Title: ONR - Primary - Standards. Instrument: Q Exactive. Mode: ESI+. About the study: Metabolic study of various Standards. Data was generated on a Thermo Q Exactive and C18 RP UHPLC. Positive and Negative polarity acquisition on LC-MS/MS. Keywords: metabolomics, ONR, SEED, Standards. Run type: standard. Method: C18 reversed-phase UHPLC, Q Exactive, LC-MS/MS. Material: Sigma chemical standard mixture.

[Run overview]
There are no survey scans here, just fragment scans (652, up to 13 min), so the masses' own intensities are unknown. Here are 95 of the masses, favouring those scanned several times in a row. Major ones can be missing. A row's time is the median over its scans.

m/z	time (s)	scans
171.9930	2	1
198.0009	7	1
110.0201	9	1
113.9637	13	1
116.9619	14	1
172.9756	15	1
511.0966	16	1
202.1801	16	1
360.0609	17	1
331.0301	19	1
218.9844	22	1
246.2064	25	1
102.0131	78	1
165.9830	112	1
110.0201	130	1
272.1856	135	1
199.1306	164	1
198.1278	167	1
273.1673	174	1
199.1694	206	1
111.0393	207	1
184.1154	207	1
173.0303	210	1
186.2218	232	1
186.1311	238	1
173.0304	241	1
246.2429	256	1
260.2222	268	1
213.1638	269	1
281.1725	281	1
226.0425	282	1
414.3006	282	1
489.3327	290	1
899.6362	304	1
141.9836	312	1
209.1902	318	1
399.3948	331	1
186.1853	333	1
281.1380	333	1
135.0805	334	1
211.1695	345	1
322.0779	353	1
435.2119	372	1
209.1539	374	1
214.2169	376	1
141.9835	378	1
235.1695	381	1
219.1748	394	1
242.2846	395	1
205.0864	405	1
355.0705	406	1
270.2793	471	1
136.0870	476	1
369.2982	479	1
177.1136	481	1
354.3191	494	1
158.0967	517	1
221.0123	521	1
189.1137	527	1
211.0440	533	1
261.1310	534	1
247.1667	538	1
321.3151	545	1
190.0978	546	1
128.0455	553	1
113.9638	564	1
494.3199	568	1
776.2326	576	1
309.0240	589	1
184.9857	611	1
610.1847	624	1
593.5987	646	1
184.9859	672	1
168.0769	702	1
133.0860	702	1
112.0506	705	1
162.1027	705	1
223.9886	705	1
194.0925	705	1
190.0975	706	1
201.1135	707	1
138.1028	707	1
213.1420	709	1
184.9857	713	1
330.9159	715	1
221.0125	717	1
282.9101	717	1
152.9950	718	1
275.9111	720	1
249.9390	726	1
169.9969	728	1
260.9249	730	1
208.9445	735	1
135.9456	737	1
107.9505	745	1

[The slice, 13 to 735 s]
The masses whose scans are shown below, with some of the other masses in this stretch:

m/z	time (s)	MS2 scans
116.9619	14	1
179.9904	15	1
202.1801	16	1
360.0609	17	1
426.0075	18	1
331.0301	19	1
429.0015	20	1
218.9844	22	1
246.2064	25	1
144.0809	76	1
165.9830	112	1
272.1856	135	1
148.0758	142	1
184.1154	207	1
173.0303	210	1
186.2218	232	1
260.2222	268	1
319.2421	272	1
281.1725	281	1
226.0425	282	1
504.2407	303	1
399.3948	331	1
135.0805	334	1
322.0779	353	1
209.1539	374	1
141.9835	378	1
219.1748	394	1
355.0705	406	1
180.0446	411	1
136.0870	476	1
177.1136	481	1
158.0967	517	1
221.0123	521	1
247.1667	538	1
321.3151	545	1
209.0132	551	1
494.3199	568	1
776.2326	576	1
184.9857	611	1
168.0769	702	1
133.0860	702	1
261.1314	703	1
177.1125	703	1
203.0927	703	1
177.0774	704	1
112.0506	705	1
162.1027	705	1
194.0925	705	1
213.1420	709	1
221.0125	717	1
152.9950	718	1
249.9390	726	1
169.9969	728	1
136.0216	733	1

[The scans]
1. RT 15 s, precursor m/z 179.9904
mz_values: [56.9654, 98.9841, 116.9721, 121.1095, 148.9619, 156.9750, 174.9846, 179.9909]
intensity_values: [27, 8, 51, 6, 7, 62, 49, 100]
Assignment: Likely inorganic or metal-containing ion. This scan alone may not settle the call.

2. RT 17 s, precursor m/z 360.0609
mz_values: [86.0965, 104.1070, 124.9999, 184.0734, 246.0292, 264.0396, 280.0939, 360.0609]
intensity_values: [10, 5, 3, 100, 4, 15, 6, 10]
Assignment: Formula: undetermined. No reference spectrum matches.

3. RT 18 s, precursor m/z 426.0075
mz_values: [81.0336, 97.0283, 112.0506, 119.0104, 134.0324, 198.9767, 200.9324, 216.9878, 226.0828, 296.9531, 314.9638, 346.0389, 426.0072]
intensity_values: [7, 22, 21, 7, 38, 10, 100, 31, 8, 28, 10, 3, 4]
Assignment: Ion formula C9H15N3NaO11P2+; adduct and structure open. Likely class: Pyrimidine nucleotides.
Peaks:
  m/z 81.0336 C5H5O+
  m/z 97.0283 C5H5O2+
  m/z 112.0506 C4H6N3O+
  m/z 119.0104 C5H4NaO2+
  m/z 134.0324 C4H5N3NaO+
  m/z 198.9767 C5H5NaO5P+
  m/z 216.9878 C5H7NaO6P+
  m/z 226.0828 C9H12N3O4+
  m/z 426.0072 precursor

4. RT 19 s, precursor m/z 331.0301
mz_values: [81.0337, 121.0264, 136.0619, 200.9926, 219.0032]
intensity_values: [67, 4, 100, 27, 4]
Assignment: Ion formula C9H13N2NaO8P+; adduct and structure open.

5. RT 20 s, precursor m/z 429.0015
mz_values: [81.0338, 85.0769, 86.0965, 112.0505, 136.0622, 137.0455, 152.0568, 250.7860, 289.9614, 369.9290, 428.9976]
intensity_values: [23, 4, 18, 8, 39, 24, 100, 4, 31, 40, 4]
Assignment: Precursor loses C3H9N to 369.9290. Formula: undetermined. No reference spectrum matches.

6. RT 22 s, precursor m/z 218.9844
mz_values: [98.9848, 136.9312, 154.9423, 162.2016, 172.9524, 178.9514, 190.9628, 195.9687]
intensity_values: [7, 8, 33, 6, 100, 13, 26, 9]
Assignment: Likely inorganic or metal-containing ion.

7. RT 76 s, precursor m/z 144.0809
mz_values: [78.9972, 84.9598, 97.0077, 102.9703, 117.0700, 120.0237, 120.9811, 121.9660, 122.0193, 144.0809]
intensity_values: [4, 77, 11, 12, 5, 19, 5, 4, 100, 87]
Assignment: Best ion formula, uncertain: C10H10N+. The call may need more than this one scan. Much of the strong signal is not assigned to this ion.

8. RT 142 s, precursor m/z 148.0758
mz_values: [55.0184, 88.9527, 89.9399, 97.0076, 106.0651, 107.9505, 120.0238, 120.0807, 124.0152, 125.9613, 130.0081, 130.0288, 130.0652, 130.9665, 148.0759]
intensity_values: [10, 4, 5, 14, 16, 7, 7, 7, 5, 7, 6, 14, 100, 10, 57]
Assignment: Best ion formula, uncertain: C9H10NO+. The call may need more than this one scan.
Peaks:
  m/z 55.0184 C3H3O+ loss of C6H7N
  m/z 106.0651 C7H8N+ loss of C2H2O
  m/z 120.0807 C8H10N+ loss of CO
  m/z 130.0652 C9H8N+ loss of H2O
  m/z 148.0759 precursor

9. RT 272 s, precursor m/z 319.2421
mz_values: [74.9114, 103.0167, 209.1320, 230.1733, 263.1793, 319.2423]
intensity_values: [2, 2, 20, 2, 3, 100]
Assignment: Best ion formula, uncertain: C24H31+.
Peaks:
  m/z 209.1320 C16H17+
  m/z 263.1793 C20H23+ loss of C4H8
  m/z 319.2423 precursor

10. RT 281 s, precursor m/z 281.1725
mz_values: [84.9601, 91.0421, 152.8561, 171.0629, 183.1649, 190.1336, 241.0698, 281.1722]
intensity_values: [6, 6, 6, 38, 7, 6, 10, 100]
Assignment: C14H26NaO4+; most likely C14H26O4 as [M+Na]+. No structure assigned.
Peaks:
  m/z 171.0629 C6H12NaO4+
  m/z 281.1722 precursor

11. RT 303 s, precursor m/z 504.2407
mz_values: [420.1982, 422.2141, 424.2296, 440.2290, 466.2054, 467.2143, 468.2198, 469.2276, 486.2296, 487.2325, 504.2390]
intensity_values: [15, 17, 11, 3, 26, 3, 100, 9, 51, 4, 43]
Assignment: Precursor loses H2O to 486.2296, 2 H2O to 468.2198. Tentative formulas, best first: C18H38N3O13+, score 0.64; C27H38NO6S+, score 0.26. The first would be C18H37N3O13 as [M+H]+. Assuming C18H38N3O13+: fragments: 486.2296 C18H36N3O12+, 468.2198 C18H34N3O11+, 424.2296 C17H34N3O9+, 422.2141 C17H32N3O9+, 420.1982 C17H30N3O9+. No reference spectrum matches.

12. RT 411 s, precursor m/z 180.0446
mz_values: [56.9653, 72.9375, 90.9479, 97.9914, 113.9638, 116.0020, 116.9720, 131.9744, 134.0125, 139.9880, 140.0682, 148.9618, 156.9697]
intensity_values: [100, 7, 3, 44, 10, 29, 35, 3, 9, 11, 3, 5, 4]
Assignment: Probably not a sample metabolite as such: calcium adduct ion, CaC6H10N3O+.

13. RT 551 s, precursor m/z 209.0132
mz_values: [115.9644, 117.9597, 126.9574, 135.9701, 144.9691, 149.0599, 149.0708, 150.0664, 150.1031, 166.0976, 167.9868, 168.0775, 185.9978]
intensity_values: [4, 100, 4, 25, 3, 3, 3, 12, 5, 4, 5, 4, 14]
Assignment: Likely inorganic or metal-containing ion.

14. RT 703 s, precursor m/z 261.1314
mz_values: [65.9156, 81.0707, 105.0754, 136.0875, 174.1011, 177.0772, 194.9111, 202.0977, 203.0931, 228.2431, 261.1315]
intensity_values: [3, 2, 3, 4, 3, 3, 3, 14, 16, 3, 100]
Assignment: Ion formula C10H22NaO6+; adduct and structure open. Another ion of the same compound would help confirm this.

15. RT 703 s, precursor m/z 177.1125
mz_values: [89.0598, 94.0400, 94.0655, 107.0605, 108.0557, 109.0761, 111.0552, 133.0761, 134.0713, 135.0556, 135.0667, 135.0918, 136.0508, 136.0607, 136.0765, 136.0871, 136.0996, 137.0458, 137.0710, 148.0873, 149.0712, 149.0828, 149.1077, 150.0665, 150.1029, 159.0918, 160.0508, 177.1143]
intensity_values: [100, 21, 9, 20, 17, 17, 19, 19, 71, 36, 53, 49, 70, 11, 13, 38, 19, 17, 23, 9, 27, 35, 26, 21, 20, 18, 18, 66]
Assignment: Ion formula C8H17O4+; adduct and structure open. This scan alone may not settle the call.

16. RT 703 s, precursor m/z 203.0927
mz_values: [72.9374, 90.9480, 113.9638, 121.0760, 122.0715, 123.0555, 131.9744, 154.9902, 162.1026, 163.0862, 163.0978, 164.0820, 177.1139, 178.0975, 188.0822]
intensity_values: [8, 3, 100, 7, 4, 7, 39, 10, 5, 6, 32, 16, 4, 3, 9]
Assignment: Formula: undetermined. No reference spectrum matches.

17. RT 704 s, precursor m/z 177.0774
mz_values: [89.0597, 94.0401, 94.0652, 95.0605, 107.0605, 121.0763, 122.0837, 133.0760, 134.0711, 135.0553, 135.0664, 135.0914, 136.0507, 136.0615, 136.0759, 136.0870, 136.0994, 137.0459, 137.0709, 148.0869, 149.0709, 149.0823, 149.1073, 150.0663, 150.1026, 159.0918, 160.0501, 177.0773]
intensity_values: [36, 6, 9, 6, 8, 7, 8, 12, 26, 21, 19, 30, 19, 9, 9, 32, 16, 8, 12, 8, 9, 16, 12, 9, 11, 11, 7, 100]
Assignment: Best ion formula, uncertain: C8H9N4O+.

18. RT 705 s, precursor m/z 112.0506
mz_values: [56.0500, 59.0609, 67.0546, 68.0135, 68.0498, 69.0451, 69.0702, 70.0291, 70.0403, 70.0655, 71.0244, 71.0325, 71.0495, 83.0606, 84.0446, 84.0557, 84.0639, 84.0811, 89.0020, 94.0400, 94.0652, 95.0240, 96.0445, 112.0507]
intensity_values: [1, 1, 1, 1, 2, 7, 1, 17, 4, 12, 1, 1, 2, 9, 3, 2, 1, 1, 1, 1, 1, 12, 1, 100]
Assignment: C4H6N3O+; most likely C4H5N3O as [M+H]+. No structure assigned.
Peaks:
  m/z 56.0500 C3H6N+ loss of CN2O
  m/z 68.0135 C3H2NO+ loss of CH4N2
  m/z 69.0451 C3H5N2+ loss of HNCO
  m/z 70.0291 C3H4NO+ loss of CH2N2
  m/z 71.0244 C2H3N2O+ loss of C2H3N
  m/z 84.0557 C3H6N3+ loss of CO
  m/z 94.0400 C4H4N3+ loss of H2O
  m/z 95.0240 C4H3N2O+ loss of NH3
  m/z 112.0507 precursor

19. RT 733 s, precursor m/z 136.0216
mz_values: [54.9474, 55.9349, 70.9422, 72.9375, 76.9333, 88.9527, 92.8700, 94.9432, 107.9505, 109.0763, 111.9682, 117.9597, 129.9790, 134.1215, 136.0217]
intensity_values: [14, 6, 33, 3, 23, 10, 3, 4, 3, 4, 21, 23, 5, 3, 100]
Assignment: Likely inorganic or metal-containing ion.

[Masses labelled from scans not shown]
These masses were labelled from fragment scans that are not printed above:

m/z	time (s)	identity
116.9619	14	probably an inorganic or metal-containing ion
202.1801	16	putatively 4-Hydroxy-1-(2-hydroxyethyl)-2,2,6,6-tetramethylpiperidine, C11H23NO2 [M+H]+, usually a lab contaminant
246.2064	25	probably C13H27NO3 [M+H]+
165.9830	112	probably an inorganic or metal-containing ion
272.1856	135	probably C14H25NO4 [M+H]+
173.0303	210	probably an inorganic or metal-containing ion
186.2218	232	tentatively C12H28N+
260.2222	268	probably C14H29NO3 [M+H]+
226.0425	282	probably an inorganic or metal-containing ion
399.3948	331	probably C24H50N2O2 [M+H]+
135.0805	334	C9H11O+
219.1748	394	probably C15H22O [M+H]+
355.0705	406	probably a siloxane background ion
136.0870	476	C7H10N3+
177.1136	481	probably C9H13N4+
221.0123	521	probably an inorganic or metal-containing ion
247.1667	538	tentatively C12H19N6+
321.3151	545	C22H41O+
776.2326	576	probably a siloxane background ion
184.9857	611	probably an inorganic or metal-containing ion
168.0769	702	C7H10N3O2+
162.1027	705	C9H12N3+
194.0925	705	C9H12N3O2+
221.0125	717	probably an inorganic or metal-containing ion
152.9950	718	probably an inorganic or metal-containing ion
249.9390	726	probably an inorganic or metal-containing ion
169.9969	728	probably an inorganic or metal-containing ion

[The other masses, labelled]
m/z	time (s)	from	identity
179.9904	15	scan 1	probably an inorganic or metal-containing ion
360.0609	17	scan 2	unknown
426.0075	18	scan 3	C9H15N3NaO11P2+
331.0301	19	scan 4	probably C9H13N2NaO8P+
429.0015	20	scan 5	unknown
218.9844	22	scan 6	probably an inorganic or metal-containing ion
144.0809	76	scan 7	tentatively C10H10N+ (the spectrum may be mixed)
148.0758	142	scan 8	tentatively C9H10NO+
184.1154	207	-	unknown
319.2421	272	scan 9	tentatively C24H31+
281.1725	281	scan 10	probably C14H26O4 [M+Na]+
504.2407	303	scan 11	unknown
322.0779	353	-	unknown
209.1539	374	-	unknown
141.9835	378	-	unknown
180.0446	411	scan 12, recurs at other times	probably a calcium adduct ion (perhaps background, or a peak's tail)
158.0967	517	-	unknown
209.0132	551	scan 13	probably an inorganic or metal-containing ion
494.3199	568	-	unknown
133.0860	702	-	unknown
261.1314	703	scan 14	probably C10H22NaO6+
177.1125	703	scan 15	probably C8H17O4+
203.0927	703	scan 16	unknown
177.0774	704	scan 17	tentatively C8H9N4O+
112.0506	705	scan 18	probably C4H5N3O [M+H]+
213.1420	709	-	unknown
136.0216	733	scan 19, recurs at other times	probably an inorganic or metal-containing ion (perhaps background, or a peak's tail)